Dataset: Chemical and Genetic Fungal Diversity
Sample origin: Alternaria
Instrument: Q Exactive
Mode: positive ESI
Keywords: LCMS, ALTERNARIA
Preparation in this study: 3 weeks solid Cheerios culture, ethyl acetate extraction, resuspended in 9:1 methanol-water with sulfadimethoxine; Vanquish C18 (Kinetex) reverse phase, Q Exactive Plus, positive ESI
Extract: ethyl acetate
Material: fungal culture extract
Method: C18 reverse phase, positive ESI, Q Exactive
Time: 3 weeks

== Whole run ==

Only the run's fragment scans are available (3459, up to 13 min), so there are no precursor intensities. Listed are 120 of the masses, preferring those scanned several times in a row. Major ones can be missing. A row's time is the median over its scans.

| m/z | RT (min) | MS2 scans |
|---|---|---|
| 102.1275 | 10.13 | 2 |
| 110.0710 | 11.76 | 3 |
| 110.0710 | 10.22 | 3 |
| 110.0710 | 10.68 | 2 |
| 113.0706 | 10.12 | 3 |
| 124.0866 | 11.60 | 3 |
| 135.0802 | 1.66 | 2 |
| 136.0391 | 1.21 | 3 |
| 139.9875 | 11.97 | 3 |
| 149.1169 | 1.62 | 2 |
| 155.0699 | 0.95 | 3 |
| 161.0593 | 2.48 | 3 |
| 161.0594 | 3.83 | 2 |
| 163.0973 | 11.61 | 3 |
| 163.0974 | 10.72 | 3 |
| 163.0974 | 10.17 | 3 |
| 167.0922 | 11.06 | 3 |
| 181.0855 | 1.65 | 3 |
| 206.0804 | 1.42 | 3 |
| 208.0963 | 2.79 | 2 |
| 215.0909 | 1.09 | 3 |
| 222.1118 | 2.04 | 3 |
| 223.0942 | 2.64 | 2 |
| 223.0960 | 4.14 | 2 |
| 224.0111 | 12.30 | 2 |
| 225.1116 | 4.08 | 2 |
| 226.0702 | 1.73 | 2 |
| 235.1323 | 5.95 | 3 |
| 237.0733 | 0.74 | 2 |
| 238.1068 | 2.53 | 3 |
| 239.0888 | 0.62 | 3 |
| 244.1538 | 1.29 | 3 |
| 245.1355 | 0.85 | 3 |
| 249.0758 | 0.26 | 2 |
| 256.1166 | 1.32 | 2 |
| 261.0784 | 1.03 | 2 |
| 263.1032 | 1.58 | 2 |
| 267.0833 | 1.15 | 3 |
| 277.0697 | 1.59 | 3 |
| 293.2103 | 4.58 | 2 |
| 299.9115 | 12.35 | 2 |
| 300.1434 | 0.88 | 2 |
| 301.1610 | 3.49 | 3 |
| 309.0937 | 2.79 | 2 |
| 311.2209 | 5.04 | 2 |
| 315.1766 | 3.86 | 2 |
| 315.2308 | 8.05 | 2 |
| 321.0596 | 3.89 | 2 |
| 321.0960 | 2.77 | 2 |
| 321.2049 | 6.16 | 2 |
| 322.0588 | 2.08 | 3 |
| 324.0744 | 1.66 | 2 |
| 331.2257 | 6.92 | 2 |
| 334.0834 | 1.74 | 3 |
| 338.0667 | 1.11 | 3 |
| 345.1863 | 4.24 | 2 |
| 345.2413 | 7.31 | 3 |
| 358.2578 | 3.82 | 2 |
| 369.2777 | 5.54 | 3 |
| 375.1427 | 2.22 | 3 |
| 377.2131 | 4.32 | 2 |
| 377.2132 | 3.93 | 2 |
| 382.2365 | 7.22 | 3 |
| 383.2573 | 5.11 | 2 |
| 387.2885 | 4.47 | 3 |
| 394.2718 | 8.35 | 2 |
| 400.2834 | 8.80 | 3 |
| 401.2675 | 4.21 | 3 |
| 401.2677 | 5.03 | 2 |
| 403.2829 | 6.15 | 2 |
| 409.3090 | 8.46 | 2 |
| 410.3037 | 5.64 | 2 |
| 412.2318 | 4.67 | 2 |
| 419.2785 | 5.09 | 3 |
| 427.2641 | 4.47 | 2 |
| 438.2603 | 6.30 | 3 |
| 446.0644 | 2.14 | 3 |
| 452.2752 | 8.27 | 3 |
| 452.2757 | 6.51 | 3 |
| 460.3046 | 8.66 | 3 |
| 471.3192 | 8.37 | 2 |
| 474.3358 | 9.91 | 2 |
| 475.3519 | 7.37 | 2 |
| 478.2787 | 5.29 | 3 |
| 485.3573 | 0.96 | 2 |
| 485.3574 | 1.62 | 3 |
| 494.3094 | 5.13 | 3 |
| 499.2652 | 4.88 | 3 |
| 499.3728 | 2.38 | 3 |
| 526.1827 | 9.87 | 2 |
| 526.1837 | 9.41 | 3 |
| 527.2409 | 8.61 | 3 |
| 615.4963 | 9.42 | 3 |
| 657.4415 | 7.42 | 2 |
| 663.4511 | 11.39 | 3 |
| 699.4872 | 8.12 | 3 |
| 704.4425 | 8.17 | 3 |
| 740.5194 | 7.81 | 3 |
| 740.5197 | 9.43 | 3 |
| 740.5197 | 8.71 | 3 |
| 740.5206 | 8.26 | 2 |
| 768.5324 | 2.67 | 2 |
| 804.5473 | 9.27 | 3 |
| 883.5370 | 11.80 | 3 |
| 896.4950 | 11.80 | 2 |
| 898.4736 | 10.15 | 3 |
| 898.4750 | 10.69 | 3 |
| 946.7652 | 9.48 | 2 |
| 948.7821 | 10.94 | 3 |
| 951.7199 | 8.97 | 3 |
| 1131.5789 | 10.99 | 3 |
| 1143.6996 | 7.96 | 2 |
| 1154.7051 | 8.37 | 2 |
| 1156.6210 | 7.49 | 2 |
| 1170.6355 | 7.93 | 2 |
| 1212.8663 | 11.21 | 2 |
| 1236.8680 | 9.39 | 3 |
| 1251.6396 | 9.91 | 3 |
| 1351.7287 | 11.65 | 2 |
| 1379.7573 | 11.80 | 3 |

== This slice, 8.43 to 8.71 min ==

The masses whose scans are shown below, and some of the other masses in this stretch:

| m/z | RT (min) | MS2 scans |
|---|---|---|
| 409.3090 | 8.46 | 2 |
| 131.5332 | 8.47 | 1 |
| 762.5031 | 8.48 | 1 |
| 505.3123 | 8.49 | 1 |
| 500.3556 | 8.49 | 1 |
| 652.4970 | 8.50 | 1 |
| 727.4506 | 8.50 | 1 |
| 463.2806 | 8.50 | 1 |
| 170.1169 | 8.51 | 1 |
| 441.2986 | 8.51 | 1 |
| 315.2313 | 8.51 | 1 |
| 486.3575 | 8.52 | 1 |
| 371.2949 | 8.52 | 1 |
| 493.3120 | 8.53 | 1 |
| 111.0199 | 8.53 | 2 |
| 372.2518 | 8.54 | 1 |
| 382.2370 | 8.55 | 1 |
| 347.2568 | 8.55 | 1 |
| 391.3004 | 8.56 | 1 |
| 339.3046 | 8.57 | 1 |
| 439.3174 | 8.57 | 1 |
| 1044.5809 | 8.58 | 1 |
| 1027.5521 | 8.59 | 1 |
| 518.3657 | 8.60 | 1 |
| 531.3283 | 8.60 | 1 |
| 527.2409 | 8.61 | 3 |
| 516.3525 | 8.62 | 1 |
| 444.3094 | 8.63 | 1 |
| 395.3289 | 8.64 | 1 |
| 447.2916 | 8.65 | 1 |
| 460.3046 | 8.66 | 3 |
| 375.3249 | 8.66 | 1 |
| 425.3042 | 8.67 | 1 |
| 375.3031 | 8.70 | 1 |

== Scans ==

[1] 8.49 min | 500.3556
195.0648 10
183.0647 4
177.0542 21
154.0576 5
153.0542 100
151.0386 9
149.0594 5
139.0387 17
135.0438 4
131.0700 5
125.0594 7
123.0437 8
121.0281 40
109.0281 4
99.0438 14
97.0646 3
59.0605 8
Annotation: Likely formula C27H46O7 ([M+NH4]+, ion C27H50NO7+). Estimated probability 0.93.
Peak formulas, by exact mass: m/z 99.0438 C5H7O2+ | m/z 109.0281 C6H5O2+ | m/z 121.0281 C7H5O2+ | m/z 123.0437 C7H7O2+ | m/z 125.0594 C7H9O2+ | m/z 131.0700 C6H11O3+ | m/z 139.0387 C7H7O3+ | m/z 149.0594 C9H9O2+ | m/z 151.0386 C8H7O3+ | m/z 153.0542 C8H9O3+ | m/z 177.0542 C10H9O3+ | m/z 195.0648 C10H11O4+

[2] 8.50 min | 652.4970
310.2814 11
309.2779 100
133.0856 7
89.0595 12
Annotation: [M+NH4]+ of C34H66O10; a weak lead is CCCCCCCCC=CCCCCCCCC(=O)OCCOCCOCCOCCOCCOCCOCCOCCO or something close to it. Estimated probability 0.59. Likely class: Fatty Acyls.
Peak formulas, by exact mass: m/z 309.2779 C20H37O2+

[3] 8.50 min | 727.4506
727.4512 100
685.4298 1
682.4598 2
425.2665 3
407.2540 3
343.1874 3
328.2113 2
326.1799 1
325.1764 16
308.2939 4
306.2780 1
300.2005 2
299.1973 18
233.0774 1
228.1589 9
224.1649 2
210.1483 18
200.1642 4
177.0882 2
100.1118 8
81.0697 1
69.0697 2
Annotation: By mass alone: 100.1118 C6H14N+, 81.0697 C6H9+, 69.0697 C5H9+. Formula: undetermined. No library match.

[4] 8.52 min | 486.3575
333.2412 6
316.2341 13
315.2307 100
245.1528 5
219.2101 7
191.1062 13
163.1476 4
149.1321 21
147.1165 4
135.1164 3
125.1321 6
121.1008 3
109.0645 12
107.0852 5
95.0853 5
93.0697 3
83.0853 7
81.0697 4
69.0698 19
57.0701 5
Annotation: Ranked ion formulas (unconfirmed): C30H48NO4+, score 0.51. Under C30H48NO4+: fragments: 333.2412 C21H33O3+, 315.2307 C21H31O2+, 245.1528 C16H21O2+, 219.2101 C16H27+, 191.1062 C12H15O2+, 149.1321 C11H17+, 125.1321 C9H17+, 109.0645 C7H9O+, 107.0852 C8H11+, 95.0853 C7H11+, 83.0853 C6H11+, 69.0698 C5H9+, 57.0701 C4H9+. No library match.

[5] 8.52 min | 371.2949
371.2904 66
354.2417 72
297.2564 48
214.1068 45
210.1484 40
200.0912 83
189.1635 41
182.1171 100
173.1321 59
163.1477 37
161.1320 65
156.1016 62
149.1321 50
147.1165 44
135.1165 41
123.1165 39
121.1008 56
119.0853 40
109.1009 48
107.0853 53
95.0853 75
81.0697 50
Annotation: Ion formula probably C25H39O2+. This scan alone may not settle the call. Estimated probability 0.72.
Peak formulas, by exact mass: m/z 81.0697 C6H9+ | m/z 95.0853 C7H11+ | m/z 107.0853 C8H11+ | m/z 109.1009 C8H13+ | m/z 119.0853 C9H11+ | m/z 121.1008 C9H13+ | m/z 123.1165 C9H15+ | m/z 135.1165 C10H15+ | m/z 147.1165 C11H15+ | m/z 149.1321 C11H17+ | m/z 161.1320 C12H17+ | m/z 163.1477 C12H19+ | m/z 173.1321 C13H17+ | m/z 189.1635 C14H21+ | m/z 297.2564 C22H33+ | m/z 371.2904 C25H39O2+ precursor

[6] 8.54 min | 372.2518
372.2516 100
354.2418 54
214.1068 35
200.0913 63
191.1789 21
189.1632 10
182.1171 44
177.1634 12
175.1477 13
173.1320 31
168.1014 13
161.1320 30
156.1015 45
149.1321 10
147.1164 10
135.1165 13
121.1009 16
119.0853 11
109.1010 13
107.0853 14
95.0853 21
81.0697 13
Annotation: Likely formula C23H33NO3 ([M+H]+, ion C23H34NO3+). This scan alone may not settle the call. Estimated probability 0.72.
Peak formulas, by exact mass: m/z 81.0697 C6H9+ | m/z 95.0853 C7H11+ | m/z 107.0853 C8H11+ | m/z 109.1010 C8H13+ | m/z 119.0853 C9H11+ | m/z 121.1009 C9H13+ | m/z 135.1165 C10H15+ | m/z 147.1164 C11H15+ | m/z 149.1321 C11H17+ | m/z 156.1015 C8H14NO2+ | m/z 161.1320 C12H17+ | m/z 168.1014 C9H14NO2+ | m/z 173.1320 C13H17+ | m/z 175.1477 C13H19+ | m/z 177.1634 C13H21+ | m/z 182.1171 C10H16NO2+ | m/z 189.1632 C14H21+ | m/z 191.1789 C14H23+ | m/z 354.2418 C23H32NO2+ | m/z 372.2516 C23H34NO3+ precursor

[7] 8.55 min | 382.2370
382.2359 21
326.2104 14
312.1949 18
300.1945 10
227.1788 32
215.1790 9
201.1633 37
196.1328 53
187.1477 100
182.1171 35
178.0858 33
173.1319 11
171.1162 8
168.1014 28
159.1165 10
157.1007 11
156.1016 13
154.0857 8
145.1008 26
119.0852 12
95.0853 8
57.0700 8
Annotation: Ion formula probably C24H32NO3+. This scan alone may not settle the call. Estimated probability 0.76.
Peak formulas, by exact mass: m/z 57.0700 C4H9+ | m/z 95.0853 C7H11+ | m/z 119.0852 C9H11+ | m/z 145.1008 C11H13+ | m/z 154.0857 C8H12NO2+ | m/z 156.1016 C8H14NO2+ | m/z 157.1007 C12H13+ | m/z 159.1165 C12H15+ | m/z 168.1014 C9H14NO2+ | m/z 171.1162 C13H15+ | m/z 173.1319 C13H17+ | m/z 178.0858 C10H12NO2+ | m/z 182.1171 C10H16NO2+ | m/z 187.1477 C14H19+ | m/z 196.1328 C11H18NO2+ | m/z 201.1633 C15H21+ | m/z 215.1790 C16H23+ | m/z 227.1788 C17H23+ | m/z 300.1945 C19H26NO2+ | m/z 312.1949 C20H26NO2+ | m/z 326.2104 C21H28NO2+ | m/z 382.2359 C24H32NO3+ precursor

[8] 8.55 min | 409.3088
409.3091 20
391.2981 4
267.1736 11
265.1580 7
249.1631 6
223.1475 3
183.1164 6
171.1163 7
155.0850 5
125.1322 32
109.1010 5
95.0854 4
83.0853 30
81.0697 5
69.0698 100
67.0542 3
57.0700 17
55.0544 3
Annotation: Ion formula C28H41O2+; adduct and structure open. Estimated probability 0.97.
Peak formulas, by exact mass: m/z 57.0700 C4H9+ | m/z 69.0698 C5H9+ | m/z 81.0697 C6H9+ | m/z 83.0853 C6H11+ | m/z 109.1010 C8H13+ | m/z 125.1322 C9H17+ | m/z 155.0850 C12H11+ | m/z 171.1163 C13H15+ | m/z 183.1164 C14H15+ | m/z 249.1631 C19H21+ | m/z 265.1580 C19H21O+ | m/z 267.1736 C19H23O+ | m/z 409.3091 C28H41O2+ precursor
Possible structures for C28H40O2 [M+H]+ (probability): Tricholimbrin C, Cc1c2c(cc3c1CCC1(C)C3C(=O)CC1C(C)C=CC(C)C(C)C)CCC(O)C2, p=0.08 | Citreoanthrasteroide A, Cc1c2c(cc3c1C(=O)CC1(C)C3CCC1C(C)C=CC(C)C(C)C)CCC(O)C2, p=0.03 | other, p=0.89

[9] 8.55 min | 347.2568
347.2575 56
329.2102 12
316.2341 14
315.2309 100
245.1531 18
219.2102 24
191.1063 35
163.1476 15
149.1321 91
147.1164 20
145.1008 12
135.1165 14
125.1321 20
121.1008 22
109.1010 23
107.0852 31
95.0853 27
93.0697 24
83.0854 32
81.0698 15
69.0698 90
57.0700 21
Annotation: Likely formula C22H34O3 ([M+H]+, ion C22H35O3+). Estimated probability 0.82.
Peak formulas, by exact mass: m/z 57.0700 C4H9+ | m/z 69.0698 C5H9+ | m/z 81.0698 C6H9+ | m/z 83.0854 C6H11+ | m/z 93.0697 C7H9+ | m/z 95.0853 C7H11+ | m/z 107.0852 C8H11+ | m/z 109.1010 C8H13+ | m/z 121.1008 C9H13+ | m/z 125.1321 C9H17+ | m/z 135.1165 C10H15+ | m/z 145.1008 C11H13+ | m/z 147.1164 C11H15+ | m/z 149.1321 C11H17+ | m/z 163.1476 C12H19+ | m/z 191.1063 C12H15O2+ | m/z 219.2102 C16H27+ | m/z 245.1531 C16H21O2+ | m/z 315.2309 C21H31O2+ | m/z 347.2575 C22H35O3+ precursor
Possible structures for C22H34O3 [M+H]+ (probability): Volemolide, COC12CCC3(C)C(CCC3C(C)C=CC(C)C(C)C)C1=CC(=O)O2, p=0.43 | COC(=O)C1=CC(=O)CCC2(C)C1CCC2C(C)C=CC(C)C(C)C, p=0.06 | Demethylincisterol A5, CC(=CC(C)C1CCC2C3=CC(=O)OC3(O)CCC21C)C(C)C(C)C, p=0.04 | other, p=0.47

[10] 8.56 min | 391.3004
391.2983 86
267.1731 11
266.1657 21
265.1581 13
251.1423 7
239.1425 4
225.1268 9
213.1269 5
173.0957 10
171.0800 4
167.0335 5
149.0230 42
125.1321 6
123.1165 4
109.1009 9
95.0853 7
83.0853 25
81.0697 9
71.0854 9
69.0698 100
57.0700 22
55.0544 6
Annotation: By mass alone: 125.1321 C9H17+, 109.1009 C8H13+, 95.0853 C7H11+, 83.0853 C6H11+, 81.0697 C6H9+, 71.0854 C5H11+, 69.0698 C5H9+, 57.0700 C4H9+, 55.0544 C4H7+. Formula: undetermined. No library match.

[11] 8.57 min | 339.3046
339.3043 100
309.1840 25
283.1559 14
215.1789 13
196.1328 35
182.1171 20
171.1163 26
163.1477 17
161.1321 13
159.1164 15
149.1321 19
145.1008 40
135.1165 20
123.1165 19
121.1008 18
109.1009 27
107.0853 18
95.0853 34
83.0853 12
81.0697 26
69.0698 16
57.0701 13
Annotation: Ion formula probably C25H39+. This ion alone may not settle the call. Estimated probability 0.76.
Peak formulas, by exact mass: m/z 57.0701 C4H9+ | m/z 69.0698 C5H9+ | m/z 81.0697 C6H9+ | m/z 83.0853 C6H11+ | m/z 95.0853 C7H11+ | m/z 107.0853 C8H11+ | m/z 109.1009 C8H13+ | m/z 121.1008 C9H13+ | m/z 123.1165 C9H15+ | m/z 135.1165 C10H15+ | m/z 145.1008 C11H13+ | m/z 149.1321 C11H17+ | m/z 159.1164 C12H15+ | m/z 161.1321 C12H17+ | m/z 163.1477 C12H19+ | m/z 171.1163 C13H15+ | m/z 215.1789 C16H23+ | m/z 339.3043 C25H39+ precursor

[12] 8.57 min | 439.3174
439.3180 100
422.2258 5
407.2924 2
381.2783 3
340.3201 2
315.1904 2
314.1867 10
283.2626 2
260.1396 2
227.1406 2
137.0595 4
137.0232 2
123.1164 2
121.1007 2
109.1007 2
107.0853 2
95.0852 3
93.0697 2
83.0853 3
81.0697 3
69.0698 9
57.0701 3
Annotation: Ion formula C29H43O3+; adduct and structure open. Estimated probability 0.92.
Peak formulas, by exact mass: m/z 57.0701 C4H9+ | m/z 69.0698 C5H9+ | m/z 81.0697 C6H9+ | m/z 83.0853 C6H11+ | m/z 93.0697 C7H9+ | m/z 95.0852 C7H11+ | m/z 107.0853 C8H11+ | m/z 109.1007 C8H13+ | m/z 121.1007 C9H13+ | m/z 123.1164 C9H15+ | m/z 137.0232 C7H5O3+ | m/z 137.0595 C8H9O2+ | m/z 260.1396 C16H20O3+• | m/z 283.2626 C18H35O2+ | m/z 314.1867 C20H26O3+• | m/z 381.2783 C26H37O2+ | m/z 407.2924 C28H39O2+ | m/z 439.3180 C29H43O3+ precursor

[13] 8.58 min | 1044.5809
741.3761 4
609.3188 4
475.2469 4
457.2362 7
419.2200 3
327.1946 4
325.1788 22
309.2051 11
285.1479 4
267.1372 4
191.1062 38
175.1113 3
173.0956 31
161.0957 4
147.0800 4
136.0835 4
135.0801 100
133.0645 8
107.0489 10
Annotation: Likely formula C63H78O12 ([M+NH4]+, ion C63H82NO12+). Estimated probability 0.77.
Peak formulas, by exact mass: m/z 107.0489 C7H7O+ | m/z 133.0645 C9H9O+ | m/z 135.0801 C9H11O+ | m/z 173.0956 C12H13O+ | m/z 191.1062 C12H15O2+ | m/z 309.2051 C18H29O4+ | m/z 325.1788 C21H25O3+ | m/z 457.2362 C30H33O4+ | m/z 609.3188 C39H45O6+

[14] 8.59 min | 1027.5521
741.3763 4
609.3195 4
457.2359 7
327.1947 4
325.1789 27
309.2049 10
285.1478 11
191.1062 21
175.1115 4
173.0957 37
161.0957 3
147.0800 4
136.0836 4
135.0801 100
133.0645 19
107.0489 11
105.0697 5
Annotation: Elutes with scan 13, and the two masses fit one molecule, C63H78O12, as [M+NH4]+ there and [M+H]+ here. That would make the ion C63H79O12+.
Peak formulas, by exact mass: m/z 105.0697 C8H9+ | m/z 107.0489 C7H7O+ | m/z 133.0645 C9H9O+ | m/z 135.0801 C9H11O+ | m/z 147.0800 C10H11O+ | m/z 173.0957 C12H13O+ | m/z 191.1062 C12H15O2+ | m/z 285.1478 C18H21O3+ | m/z 309.2049 C18H29O4+ | m/z 325.1789 C21H25O3+ | m/z 457.2359 C30H33O4+ | m/z 609.3195 C39H45O6+

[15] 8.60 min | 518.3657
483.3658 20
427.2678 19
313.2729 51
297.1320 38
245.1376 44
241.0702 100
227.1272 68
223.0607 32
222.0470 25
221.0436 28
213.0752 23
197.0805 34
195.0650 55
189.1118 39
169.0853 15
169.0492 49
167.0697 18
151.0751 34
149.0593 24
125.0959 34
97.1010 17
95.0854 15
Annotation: Ion formula probably C27H52NO8+. This scan alone may not settle the call. Estimated probability 0.70.
Peak formulas, by exact mass: m/z 95.0854 C7H11+ | m/z 97.1010 C7H13+ | m/z 125.0959 C8H13O+ | m/z 149.0593 C9H9O2+ | m/z 151.0751 C9H11O2+ | m/z 167.0697 C9H11O3+ | m/z 169.0492 C8H9O4+ | m/z 169.0853 C9H13O3+ | m/z 189.1118 C9H17O4+ | m/z 195.0650 C10H11O4+ | m/z 197.0805 C10H13O4+ | m/z 213.0752 C10H13O5+ | m/z 221.0436 C11H9O5+ | m/z 227.1272 C12H19O4+ | m/z 241.0702 C11H13O6+ | m/z 245.1376 C12H21O5+ | m/z 313.2729 C19H37O3+

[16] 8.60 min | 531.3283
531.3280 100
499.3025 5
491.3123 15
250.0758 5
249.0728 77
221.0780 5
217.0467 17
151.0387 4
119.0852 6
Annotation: Likely formula C29H48O7 ([M+Na]+, ion C29H48NaO7+). Estimated probability 0.96.
Peak formulas, by exact mass: m/z 119.0852 C9H11+ | m/z 151.0387 C8H7O3+ | m/z 217.0467 C10H10NaO4+ | m/z 221.0780 C10H14NaO4+ | m/z 249.0728 C11H14NaO5+ | m/z 499.3025 C28H44NaO6+ | m/z 531.3280 C29H48NaO7+ precursor

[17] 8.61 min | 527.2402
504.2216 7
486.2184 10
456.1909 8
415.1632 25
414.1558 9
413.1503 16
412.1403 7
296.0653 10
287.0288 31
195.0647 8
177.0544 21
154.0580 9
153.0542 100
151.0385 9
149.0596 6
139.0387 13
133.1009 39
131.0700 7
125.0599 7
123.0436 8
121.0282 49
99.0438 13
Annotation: By mass alone: 153.0542 C8H9O3+, 139.0387 C7H7O3+, 133.1009 C10H13+, 131.0700 C6H11O3+, 125.0599 C7H9O2+, 123.0436 C7H7O2+, 99.0438 C5H7O2+. Formula: undetermined. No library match.

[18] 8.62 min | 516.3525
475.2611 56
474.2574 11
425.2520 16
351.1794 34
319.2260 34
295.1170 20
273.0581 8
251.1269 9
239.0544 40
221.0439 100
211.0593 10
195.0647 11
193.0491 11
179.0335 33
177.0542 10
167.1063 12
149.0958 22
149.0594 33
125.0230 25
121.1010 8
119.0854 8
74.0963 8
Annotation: Likely formula C27H46O8 ([M+NH4]+, ion C27H50NO8+). Estimated probability 0.76.
Peak formulas, by exact mass: m/z 119.0854 C9H11+ | m/z 121.1010 C9H13+ | m/z 125.0230 C6H5O3+ | m/z 149.0594 C9H9O2+ | m/z 149.0958 C10H13O+ | m/z 167.1063 C10H15O2+ | m/z 177.0542 C10H9O3+ | m/z 179.0335 C9H7O4+ | m/z 193.0491 C10H9O4+ | m/z 195.0647 C10H11O4+ | m/z 211.0593 C10H11O5+ | m/z 221.0439 C11H9O5+ | m/z 239.0544 C11H11O6+ | m/z 251.1269 C14H19O4+

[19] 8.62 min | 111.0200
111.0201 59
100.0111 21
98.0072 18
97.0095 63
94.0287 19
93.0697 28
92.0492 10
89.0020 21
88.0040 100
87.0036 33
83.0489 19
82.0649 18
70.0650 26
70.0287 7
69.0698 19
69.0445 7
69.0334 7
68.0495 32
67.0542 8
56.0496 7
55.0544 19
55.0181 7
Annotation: By mass alone: 55.0181 C3H3O+. Formula: undetermined. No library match.

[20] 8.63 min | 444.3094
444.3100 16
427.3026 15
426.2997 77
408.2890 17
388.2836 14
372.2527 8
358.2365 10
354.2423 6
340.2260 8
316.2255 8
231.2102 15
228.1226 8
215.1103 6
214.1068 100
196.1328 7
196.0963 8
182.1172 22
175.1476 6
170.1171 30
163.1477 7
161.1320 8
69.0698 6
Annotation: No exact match. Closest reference: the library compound, CCC(C)c1c(O)c(C(=O)C2C3C(C)CC(C)CC3C=CC2C2(C)OC2C)c(O)n1C ([M+H]+ 430.2952), shifted by +14.0157 (+CH2). Likely C27H41NO4, observed as [M+H]+. Probably one more CH2 (methylated form or homolog); the site is not known. The formula is firmer than the structure.
Peak formulas, by exact mass: m/z 69.0698 C5H9+ | m/z 161.1320 C12H17+ | m/z 163.1477 C12H19+ | m/z 170.1171 C9H16NO2+ | m/z 175.1476 C13H19+ | m/z 182.1172 C10H16NO2+ | m/z 196.0963 C10H14NO3+ | m/z 196.1328 C11H18NO2+ | m/z 214.1068 C10H16NO4+ | m/z 228.1226 C11H18NO4+ | m/z 231.2102 C17H27+ | m/z 316.2255 C20H30NO2+ | m/z 340.2260 C22H30NO2+ | m/z 354.2423 C23H32NO2+ | m/z 358.2365 C22H32NO3+ | m/z 372.2527 C23H34NO3+ | m/z 388.2836 C24H38NO3+ | m/z 408.2890 C27H38NO2+ | m/z 426.2997 C27H40NO3+ | m/z 444.3100 C27H42NO4+ precursor

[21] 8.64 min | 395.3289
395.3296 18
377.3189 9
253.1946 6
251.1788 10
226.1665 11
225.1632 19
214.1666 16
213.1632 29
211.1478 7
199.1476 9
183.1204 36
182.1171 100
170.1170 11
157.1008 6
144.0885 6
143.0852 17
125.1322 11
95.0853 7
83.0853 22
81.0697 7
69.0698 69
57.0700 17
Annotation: Ion formula C28H43O+; adduct and structure open. Estimated probability 0.99.
Peak formulas, by exact mass: m/z 57.0700 C4H9+ | m/z 69.0698 C5H9+ | m/z 81.0697 C6H9+ | m/z 83.0853 C6H11+ | m/z 95.0853 C7H11+ | m/z 125.1322 C9H17+ | m/z 143.0852 C11H11+ | m/z 157.1008 C12H13+ | m/z 199.1476 C15H19+ | m/z 211.1478 C16H19+ | m/z 213.1632 C16H21+ | m/z 225.1632 C17H21+ | m/z 251.1788 C19H23+ | m/z 253.1946 C19H25+ | m/z 377.3189 C28H41+ | m/z 395.3296 C28H43O+ precursor
Possible structures for C28H42O [M+H]+ (probability): CC(C)C(C)C=CC(C)C1CC=C2C3=C(CCC21C)C1(C)CCC(O)CC1=CC3, p=0.31 | other, p=0.69

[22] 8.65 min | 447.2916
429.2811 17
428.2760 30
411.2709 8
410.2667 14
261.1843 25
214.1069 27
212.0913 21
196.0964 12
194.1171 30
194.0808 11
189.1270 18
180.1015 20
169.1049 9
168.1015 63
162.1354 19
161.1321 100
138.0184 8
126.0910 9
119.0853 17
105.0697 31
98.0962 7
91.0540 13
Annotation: Ion formula probably C26H40NO5+. The selected precursor is its M+1 isotope peak. Estimated probability 0.74.

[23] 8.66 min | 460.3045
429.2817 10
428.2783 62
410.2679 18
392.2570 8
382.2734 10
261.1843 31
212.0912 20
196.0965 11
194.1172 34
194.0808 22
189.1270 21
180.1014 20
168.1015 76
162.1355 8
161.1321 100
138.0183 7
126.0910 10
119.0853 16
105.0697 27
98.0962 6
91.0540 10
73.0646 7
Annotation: Ion formula C27H42NO5+; adduct and structure open. Estimated probability 0.96.
Peak formulas, by exact mass: m/z 73.0646 C4H9O+ | m/z 91.0540 C7H7+ | m/z 98.0962 C6H12N+ | m/z 105.0697 C8H9+ | m/z 119.0853 C9H11+ | m/z 126.0910 C7H12NO+ | m/z 138.0183 C6H4NO3+ | m/z 161.1321 C12H17+ | m/z 168.1015 C9H14NO2+ | m/z 180.1014 C10H14NO2+ | m/z 189.1270 C13H17O+ | m/z 194.0808 C10H12NO3+ | m/z 194.1172 C11H16NO2+ | m/z 196.0965 C10H14NO3+ | m/z 212.0912 C10H14NO4+ | m/z 261.1843 C17H25O2+ | m/z 382.2734 C25H36NO2+ | m/z 392.2570 C26H34NO2+ | m/z 410.2679 C26H36NO3+ | m/z 428.2783 C26H38NO4+

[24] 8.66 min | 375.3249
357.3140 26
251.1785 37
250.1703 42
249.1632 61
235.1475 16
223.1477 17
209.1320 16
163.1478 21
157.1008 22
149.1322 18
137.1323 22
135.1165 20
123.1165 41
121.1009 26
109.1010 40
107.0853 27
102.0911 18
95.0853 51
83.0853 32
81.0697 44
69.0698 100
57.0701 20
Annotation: Ion formula C25H43O2+; adduct and structure open. Estimated probability 1.00. Likely class: Prenol lipids.
Peak formulas, by exact mass: m/z 57.0701 C4H9+ | m/z 69.0698 C5H9+ | m/z 81.0697 C6H9+ | m/z 83.0853 C6H11+ | m/z 95.0853 C7H11+ | m/z 107.0853 C8H11+ | m/z 109.1010 C8H13+ | m/z 121.1009 C9H13+ | m/z 123.1165 C9H15+ | m/z 135.1165 C10H15+ | m/z 137.1323 C10H17+ | m/z 149.1322 C11H17+ | m/z 157.1008 C12H13+ | m/z 163.1478 C12H19+ | m/z 357.3140 C25H41O+

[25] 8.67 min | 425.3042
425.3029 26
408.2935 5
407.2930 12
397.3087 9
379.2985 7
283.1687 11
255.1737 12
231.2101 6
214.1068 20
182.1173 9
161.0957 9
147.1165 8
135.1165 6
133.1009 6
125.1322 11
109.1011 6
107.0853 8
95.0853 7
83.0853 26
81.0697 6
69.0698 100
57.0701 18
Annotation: Ion formula C28H41O3+; adduct and structure open. Estimated probability 0.99.
Peak formulas, by exact mass: m/z 57.0701 C4H9+ | m/z 69.0698 C5H9+ | m/z 81.0697 C6H9+ | m/z 83.0853 C6H11+ | m/z 95.0853 C7H11+ | m/z 107.0853 C8H11+ | m/z 109.1011 C8H13+ | m/z 125.1322 C9H17+ | m/z 133.1009 C10H13+ | m/z 135.1165 C10H15+ | m/z 147.1165 C11H15+ | m/z 161.0957 C11H13O+ | m/z 231.2101 C17H27+ | m/z 255.1737 C18H23O+ | m/z 283.1687 C19H23O2+ | m/z 379.2985 C27H39O+ | m/z 397.3087 C27H41O2+ | m/z 407.2930 C28H39O2+ | m/z 425.3029 C28H41O3+ precursor

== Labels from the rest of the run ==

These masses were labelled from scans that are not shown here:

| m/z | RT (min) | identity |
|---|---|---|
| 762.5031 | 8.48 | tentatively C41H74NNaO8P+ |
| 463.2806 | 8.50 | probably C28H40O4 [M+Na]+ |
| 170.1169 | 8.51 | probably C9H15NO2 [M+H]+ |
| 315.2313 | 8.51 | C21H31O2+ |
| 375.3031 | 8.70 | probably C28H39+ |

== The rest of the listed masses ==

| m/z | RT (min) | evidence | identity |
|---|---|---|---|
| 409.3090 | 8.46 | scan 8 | C28H41O2+ |
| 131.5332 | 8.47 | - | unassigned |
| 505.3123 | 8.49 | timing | probably [M+Na]+ of the molecule that gives 500.3556 (C27H46O7) |
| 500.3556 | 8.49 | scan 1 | probably C27H46O7 [M+NH4]+ |
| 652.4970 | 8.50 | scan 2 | tentatively CCCCCCCCC=CCCCCCCCC(=O)OCCOCCOCCOCCOCCOCCOCCOCCO or an isomer, C34H66O10 [M+NH4]+, usually a lab contaminant |
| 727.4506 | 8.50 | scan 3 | unassigned |
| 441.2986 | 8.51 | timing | probably [M+H]+ of the molecule that gives 463.2806 (C28H40O4) |
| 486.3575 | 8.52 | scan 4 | unassigned |
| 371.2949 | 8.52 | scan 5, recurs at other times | tentatively C25H39O2+ (perhaps background, or a peak's tail) |
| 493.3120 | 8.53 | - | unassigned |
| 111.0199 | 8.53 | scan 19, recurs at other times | unassigned (perhaps background, or a peak's tail) |
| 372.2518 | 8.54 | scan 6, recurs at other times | probably C23H33NO3 [M+H]+ (perhaps background, or a peak's tail) |
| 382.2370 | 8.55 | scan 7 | tentatively C24H32NO3+ |
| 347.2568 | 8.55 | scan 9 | probably C22H34O3 [M+H]+ |
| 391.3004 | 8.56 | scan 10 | unassigned |
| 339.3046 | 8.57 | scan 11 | tentatively C25H39+ |
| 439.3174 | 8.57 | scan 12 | C29H43O3+ |
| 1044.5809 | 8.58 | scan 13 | probably C63H78O12 [M+NH4]+ |
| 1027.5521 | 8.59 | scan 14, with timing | probably [M+H]+ of the molecule that gives 1044.5809 (C63H78O12) |
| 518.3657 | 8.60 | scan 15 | tentatively C27H52NO8+ |
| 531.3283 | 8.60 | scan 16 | probably C29H48O7 [M+Na]+ |
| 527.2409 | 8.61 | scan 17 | unassigned |
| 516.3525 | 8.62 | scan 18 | probably C27H46O8 [M+NH4]+ |
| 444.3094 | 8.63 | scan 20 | probably C27H41NO4 [M+H]+ |
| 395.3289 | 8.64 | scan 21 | C28H43O+ |
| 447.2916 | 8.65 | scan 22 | perhaps an isotope peak of C26H40NO5+ |
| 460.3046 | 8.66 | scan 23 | C27H42NO5+ |
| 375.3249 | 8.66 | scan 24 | C25H43O2+ |
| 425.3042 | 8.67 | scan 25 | C28H41O3+ |

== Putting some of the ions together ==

- At 8.49 min, 2 masses probably come from one molecule, C27H46O7: 500.3556 [M+NH4]+ and 505.3123 [M+Na]+.
- At 8.50 min, 2 masses probably come from one molecule, C28H40O4: 463.2806 [M+Na]+ and 441.2986 [M+H]+.
- At 8.58 min, 2 masses probably come from one molecule, C63H78O12: 1044.5809 [M+NH4]+ and 1027.5521 [M+H]+.